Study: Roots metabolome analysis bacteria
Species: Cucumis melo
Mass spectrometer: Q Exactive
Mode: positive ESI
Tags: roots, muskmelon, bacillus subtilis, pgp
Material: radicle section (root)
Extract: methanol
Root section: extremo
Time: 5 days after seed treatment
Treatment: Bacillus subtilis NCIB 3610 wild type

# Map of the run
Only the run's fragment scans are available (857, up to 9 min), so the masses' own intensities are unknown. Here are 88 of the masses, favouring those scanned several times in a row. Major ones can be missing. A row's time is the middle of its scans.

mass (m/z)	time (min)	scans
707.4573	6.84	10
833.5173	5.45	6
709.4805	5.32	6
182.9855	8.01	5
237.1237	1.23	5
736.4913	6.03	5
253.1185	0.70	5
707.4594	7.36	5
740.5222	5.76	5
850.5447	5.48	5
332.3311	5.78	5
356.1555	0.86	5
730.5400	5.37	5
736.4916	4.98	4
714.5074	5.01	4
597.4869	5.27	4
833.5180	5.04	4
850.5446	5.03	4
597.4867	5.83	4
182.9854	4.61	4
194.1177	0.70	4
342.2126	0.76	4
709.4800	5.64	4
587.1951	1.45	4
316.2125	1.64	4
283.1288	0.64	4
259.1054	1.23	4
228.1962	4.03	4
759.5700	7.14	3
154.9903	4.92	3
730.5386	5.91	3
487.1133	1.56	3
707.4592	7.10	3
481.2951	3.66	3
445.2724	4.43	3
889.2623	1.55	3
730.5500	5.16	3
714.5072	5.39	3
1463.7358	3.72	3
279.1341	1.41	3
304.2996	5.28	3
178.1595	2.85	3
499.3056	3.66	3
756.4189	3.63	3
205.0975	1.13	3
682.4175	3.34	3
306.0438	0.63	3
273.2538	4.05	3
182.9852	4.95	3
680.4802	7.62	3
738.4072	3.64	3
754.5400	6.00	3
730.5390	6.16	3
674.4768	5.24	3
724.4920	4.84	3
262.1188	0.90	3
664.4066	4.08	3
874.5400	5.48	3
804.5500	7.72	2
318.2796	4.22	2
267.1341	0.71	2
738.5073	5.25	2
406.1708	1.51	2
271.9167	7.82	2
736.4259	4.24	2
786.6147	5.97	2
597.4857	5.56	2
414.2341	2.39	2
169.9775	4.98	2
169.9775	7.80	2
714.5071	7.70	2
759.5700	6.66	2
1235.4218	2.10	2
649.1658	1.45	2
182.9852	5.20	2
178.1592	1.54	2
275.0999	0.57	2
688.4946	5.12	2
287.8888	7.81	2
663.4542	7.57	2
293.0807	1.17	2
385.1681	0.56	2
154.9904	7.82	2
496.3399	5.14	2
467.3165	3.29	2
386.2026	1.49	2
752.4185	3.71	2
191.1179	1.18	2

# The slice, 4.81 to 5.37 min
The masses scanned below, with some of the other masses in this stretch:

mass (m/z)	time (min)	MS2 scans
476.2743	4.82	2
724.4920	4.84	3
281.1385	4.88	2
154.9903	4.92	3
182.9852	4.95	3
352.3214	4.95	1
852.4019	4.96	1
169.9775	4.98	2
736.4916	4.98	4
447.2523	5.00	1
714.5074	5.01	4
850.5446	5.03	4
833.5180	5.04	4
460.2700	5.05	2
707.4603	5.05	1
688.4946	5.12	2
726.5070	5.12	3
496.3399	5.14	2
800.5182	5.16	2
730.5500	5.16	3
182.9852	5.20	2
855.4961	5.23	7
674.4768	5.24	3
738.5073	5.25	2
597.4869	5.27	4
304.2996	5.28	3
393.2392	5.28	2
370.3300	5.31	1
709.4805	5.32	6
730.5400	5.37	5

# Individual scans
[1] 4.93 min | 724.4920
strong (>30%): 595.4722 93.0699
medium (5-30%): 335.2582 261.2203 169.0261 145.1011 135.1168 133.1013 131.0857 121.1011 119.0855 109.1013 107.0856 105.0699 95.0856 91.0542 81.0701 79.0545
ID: Tentative composition C40H71NO8P+.
Assigned peaks: 79.0545 C6H7+; 81.0701 C6H9+; 91.0542 C7H7+; 93.0699 C7H9+; 95.0856 C7H11+; 105.0699 C8H9+; 107.0856 C8H11+; 109.1013 C8H13+; 119.0855 C9H11+; 121.1011 C9H13+; 131.0857 C10H11+; 133.1013 C10H13+; 135.1168 C10H15+; 145.1011 C11H13+; 169.0261 C4H10O5P+; 261.2203 C18H29O+; 335.2582 C21H35O3+

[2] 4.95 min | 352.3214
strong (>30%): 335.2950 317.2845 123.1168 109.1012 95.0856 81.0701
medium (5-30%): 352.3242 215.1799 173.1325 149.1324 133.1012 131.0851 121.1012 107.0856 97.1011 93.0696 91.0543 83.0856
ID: C22H42NO2+; most likely C22H38O2 as [M+NH4]+. No structure assigned.
Assigned peaks: 81.0701 C6H9+; 83.0856 C6H11+; 91.0543 C7H7+; 93.0696 C7H9+; 95.0856 C7H11+; 97.1011 C7H13+; 107.0856 C8H11+; 109.1012 C8H13+; 121.1012 C9H13+; 123.1168 C9H15+; 131.0851 C10H11+; 133.1012 C10H13+; 149.1324 C11H17+; 173.1325 C13H17+; 317.2845 C22H37O+ loss of H2O + NH3; 335.2950 C22H39O2+ loss of NH3; 352.3242 C22H42NO2+ (precursor)

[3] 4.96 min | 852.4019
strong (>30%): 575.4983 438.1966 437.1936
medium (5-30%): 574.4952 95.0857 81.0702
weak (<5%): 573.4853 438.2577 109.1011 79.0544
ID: Fragments with one fitting formula: 95.0857 C7H11+, 81.0702 C6H9+.

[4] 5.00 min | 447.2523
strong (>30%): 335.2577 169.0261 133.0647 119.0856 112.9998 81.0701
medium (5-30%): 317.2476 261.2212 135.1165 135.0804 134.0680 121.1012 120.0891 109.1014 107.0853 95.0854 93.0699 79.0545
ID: Tentative composition C22H40O7P+.
Assigned peaks: 79.0545 C6H7+; 81.0701 C6H9+; 93.0699 C7H9+; 95.0854 C7H11+; 107.0853 C8H11+; 109.1014 C8H13+; 112.9998 CH6O4P+; 119.0856 C9H11+; 121.1012 C9H13+; 133.0647 C9H9O+; 135.0804 C9H11O+; 135.1165 C10H15+; 169.0261 C4H10O5P+; 261.2212 C18H29O+; 317.2476 C21H33O2+; 335.2577 C21H35O3+
Candidates for C22H39O7P [M+H]+, with the chance of each: CCC=CCC=CCC=CCCCCCCCC(=O)OCC(O)COP(=O)(O)OC (in silico) (0.17); none of these (0.83)

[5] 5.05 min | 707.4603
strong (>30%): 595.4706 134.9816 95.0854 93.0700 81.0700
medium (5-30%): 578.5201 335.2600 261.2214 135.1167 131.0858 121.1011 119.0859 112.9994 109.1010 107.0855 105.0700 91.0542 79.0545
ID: C38H69NaO8P+; most likely C38H69O8P as [M+Na]+. No structure assigned.
Assigned peaks: 79.0545 C6H7+; 81.0700 C6H9+; 91.0542 C7H7+; 93.0700 C7H9+; 95.0854 C7H11+; 105.0700 C8H9+; 107.0855 C8H11+; 109.1010 C8H13+; 119.0859 C9H11+; 121.1011 C9H13+; 131.0858 C10H11+; 134.9816 CH5NaO4P+; 135.1167 C10H15+; 261.2214 C18H29O+

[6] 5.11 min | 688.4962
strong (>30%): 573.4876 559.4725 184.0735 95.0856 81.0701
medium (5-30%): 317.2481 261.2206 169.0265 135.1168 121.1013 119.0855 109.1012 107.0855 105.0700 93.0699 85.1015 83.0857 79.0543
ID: Fragments with one fitting formula: 135.1168 C10H15+, 121.1013 C9H13+, 119.0855 C9H11+, 109.1012 C8H13+, 107.0855 C8H11+, 105.0700 C8H9+, 95.0856 C7H11+, 93.0699 C7H9+, 85.1015 C6H13+, 83.0857 C6H11+, 81.0701 C6H9+, 79.0543 C6H7+.

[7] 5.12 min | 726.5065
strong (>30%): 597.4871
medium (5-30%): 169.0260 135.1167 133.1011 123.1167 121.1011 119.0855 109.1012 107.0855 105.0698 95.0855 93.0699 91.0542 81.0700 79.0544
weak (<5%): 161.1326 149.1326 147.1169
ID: Tentatively CCC=CCC=CCC=CCCCCCCCC(=O)OC(COC(=O)CCCCCCCC=CCC=CCCCCC)COP(=O)(O)OC or a related isomer (C40H69O8P, [M+NH4]+).
Assigned peaks: 79.0544 C6H7+; 81.0700 C6H9+; 91.0542 C7H7+; 93.0699 C7H9+; 95.0855 C7H11+; 105.0698 C8H9+; 107.0855 C8H11+; 109.1012 C8H13+; 119.0855 C9H11+; 121.1011 C9H13+; 123.1167 C9H15+; 133.1011 C10H13+; 135.1167 C10H15+; 147.1169 C11H15+; 149.1326 C11H17+; 161.1326 C12H17+; 169.0260 C4H10O5P+

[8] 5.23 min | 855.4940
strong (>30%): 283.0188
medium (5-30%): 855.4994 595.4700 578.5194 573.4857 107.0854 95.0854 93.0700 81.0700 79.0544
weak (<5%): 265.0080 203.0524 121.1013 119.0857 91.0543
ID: Fragments with one fitting formula: 107.0854 C8H11+, 95.0854 C7H11+, 93.0700 C7H9+, 81.0700 C6H9+, 79.0544 C6H7+.

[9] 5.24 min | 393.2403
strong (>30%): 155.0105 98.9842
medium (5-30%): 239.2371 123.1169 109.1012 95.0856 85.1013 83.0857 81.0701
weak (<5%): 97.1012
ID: Ion formula C19H38O6P+; adduct and structure open.
Assigned peaks: 81.0701 C6H9+; 83.0857 C6H11+; 85.1013 C6H13+; 95.0856 C7H11+; 97.1012 C7H13+; 98.9842 H4O4P+; 109.1012 C8H13+; 123.1169 C9H15+; 155.0105 C3H8O5P+; 239.2371 C16H31O+

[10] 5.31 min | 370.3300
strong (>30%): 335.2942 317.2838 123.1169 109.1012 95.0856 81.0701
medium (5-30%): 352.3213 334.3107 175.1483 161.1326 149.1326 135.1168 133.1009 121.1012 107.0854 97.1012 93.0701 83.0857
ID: C22H44NO3+; most likely C22H43NO3 as [M+H]+. No structure assigned.
Assigned peaks: 81.0701 C6H9+; 83.0857 C6H11+; 93.0701 C7H9+; 95.0856 C7H11+; 97.1012 C7H13+; 107.0854 C8H11+; 109.1012 C8H13+; 121.1012 C9H13+; 123.1169 C9H15+; 133.1009 C10H13+; 135.1168 C10H15+; 149.1326 C11H17+; 161.1326 C12H17+; 175.1483 C13H19+; 317.2838 C22H37O+ loss of 2 H2O + NH3; 334.3107 C22H40NO+ loss of 2 H2O; 335.2942 C22H39O2+ loss of H2O + NH3; 352.3213 C22H42NO2+ loss of H2O

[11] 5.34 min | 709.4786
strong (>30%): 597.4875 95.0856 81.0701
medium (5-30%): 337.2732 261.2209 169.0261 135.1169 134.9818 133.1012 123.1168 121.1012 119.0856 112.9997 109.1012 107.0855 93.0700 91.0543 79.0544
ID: Tentatively CCC=CCC=CCC=CCCCCCCCC(=O)OC(COC(=O)CCCCCCCC=CCC=CCCCCC)COP(=O)(O)OC or a related isomer (C40H69O8P, [M+H]+).
Assigned peaks: 79.0544 C6H7+; 81.0701 C6H9+; 91.0543 C7H7+; 93.0700 C7H9+; 95.0856 C7H11+; 107.0855 C8H11+; 109.1012 C8H13+; 112.9997 CH6O4P+; 119.0856 C9H11+; 121.1012 C9H13+; 123.1168 C9H15+; 133.1012 C10H13+; 135.1169 C10H15+; 169.0261 C4H10O5P+; 261.2209 C18H29O+; 337.2732 C21H37O3+; 597.4875 C39H65O4+

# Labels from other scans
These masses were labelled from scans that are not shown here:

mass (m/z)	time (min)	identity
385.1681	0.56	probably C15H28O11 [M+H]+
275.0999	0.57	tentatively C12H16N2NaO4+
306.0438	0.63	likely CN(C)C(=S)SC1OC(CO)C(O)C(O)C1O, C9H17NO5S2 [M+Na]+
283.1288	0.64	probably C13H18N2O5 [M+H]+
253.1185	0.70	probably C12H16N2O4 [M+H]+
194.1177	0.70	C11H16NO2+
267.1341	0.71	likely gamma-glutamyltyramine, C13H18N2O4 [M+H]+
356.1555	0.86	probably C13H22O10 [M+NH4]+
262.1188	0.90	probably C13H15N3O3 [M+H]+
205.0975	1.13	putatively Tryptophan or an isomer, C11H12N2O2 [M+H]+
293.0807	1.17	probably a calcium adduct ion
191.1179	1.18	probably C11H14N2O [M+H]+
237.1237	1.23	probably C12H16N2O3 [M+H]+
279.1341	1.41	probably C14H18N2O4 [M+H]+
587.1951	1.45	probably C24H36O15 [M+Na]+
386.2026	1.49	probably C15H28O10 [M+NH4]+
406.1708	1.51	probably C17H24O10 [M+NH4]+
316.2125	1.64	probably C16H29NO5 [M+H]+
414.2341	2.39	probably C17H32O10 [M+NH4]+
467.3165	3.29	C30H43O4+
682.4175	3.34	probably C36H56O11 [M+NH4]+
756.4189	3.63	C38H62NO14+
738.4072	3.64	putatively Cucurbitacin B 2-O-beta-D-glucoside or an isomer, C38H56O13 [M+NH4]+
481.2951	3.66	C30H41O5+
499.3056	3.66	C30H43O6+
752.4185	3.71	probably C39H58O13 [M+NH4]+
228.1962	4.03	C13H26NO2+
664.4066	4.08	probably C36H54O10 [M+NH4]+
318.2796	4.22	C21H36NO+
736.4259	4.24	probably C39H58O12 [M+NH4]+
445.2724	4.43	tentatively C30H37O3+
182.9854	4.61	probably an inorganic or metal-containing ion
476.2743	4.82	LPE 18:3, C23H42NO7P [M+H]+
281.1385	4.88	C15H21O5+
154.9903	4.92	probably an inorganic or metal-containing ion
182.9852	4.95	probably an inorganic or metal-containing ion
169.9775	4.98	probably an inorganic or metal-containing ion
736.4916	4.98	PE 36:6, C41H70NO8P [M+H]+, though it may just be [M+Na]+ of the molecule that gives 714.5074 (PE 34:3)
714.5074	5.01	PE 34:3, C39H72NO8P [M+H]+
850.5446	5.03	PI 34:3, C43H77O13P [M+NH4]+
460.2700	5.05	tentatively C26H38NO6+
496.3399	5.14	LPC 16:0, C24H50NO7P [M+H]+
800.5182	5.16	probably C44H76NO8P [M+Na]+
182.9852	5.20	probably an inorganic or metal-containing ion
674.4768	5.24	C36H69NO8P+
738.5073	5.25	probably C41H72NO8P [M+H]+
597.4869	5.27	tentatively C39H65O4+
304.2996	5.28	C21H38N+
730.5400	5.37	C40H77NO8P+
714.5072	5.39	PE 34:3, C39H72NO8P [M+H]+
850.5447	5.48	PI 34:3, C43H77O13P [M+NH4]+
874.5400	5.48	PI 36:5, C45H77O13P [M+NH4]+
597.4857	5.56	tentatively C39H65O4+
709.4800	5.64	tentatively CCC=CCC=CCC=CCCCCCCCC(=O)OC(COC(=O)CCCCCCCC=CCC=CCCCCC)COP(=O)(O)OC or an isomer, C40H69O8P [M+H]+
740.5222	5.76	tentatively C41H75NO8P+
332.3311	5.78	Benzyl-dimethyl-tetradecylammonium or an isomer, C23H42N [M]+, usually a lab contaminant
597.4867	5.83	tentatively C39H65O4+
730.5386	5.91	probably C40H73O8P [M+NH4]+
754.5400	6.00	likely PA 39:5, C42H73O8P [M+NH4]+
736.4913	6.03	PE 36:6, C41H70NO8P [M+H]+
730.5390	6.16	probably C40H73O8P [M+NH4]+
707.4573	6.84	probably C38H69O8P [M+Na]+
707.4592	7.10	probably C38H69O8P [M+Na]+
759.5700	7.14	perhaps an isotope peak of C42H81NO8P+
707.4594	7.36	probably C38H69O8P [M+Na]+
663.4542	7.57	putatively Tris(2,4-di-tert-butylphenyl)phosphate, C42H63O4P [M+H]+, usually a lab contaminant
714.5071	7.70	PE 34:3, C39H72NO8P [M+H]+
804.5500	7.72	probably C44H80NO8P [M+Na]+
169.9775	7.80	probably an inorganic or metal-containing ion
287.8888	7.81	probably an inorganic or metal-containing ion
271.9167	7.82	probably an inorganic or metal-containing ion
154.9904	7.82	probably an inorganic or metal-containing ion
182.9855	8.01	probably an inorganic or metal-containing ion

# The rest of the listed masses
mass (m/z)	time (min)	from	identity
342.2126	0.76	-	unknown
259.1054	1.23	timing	probably [M+Na]+ of the molecule that gives 237.1237 (C12H16N2O3)
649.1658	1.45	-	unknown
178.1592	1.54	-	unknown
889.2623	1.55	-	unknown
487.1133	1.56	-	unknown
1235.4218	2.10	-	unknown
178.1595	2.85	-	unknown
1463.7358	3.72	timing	probably [2M+Na]+ of the molecule that gives 738.4072 (putatively Cucurbitacin B 2-O-beta-D-glucoside or an isomer)
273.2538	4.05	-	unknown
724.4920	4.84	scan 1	tentatively C40H71NO8P+
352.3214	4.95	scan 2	probably C22H38O2 [M+NH4]+
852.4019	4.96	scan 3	unknown
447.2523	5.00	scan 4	tentatively C22H40O7P+
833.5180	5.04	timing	probably [M+H]+ of the molecule that gives 850.5446 (PI 34:3)
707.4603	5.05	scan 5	probably C38H69O8P [M+Na]+
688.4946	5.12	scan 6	unknown
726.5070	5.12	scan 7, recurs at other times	tentatively CCC=CCC=CCC=CCCCCCCCC(=O)OC(COC(=O)CCCCCCCC=CCC=CCCCCC)COP(=O)(O)OC or an isomer, C40H69O8P [M+NH4]+ (perhaps background, or a peak's tail)
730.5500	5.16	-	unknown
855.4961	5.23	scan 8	unknown
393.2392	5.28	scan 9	C19H38O6P+
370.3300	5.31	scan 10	probably C22H43NO3 [M+H]+
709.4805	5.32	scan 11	tentatively CCC=CCC=CCC=CCCCCCCCC(=O)OC(COC(=O)CCCCCCCC=CCC=CCCCCC)COP(=O)(O)OC or an isomer, C40H69O8P [M+H]+
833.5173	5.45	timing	probably [M+H]+ of the molecule that gives 850.5447 (PI 34:3)
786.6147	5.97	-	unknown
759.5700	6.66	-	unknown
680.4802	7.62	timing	probably [M+NH4]+ of the molecule that gives 663.4542 (putatively Tris(2,4-di-tert-butylphenyl)phosphate), usually a lab contaminant

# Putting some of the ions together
- At 1.23 min, 2 masses probably come from one molecule, C12H16N2O3: 237.1237 [M+H]+ and 259.1054 [M+Na]+.
- At 3.64 min, 2 masses probably come from one molecule, putatively Cucurbitacin B 2-O-beta-D-glucoside or an isomer (C38H56O13): 738.4072 [M+NH4]+ and 1463.7358 [2M+Na]+.
- At 5.03 min, 2 masses probably come from one molecule, PI 34:3 (C43H77O13P): 850.5446 [M+NH4]+ and 833.5180 [M+H]+.
- At 5.48 min, 2 masses probably come from one molecule, PI 34:3 (C43H77O13P): 850.5447 [M+NH4]+ and 833.5173 [M+H]+.
- At 7.57 min, 2 masses probably come from one molecule, putatively Tris(2,4-di-tert-butylphenyl)phosphate (C42H63O4P), usually a lab contaminant: 663.4542 [M+H]+ and 680.4802 [M+NH4]+.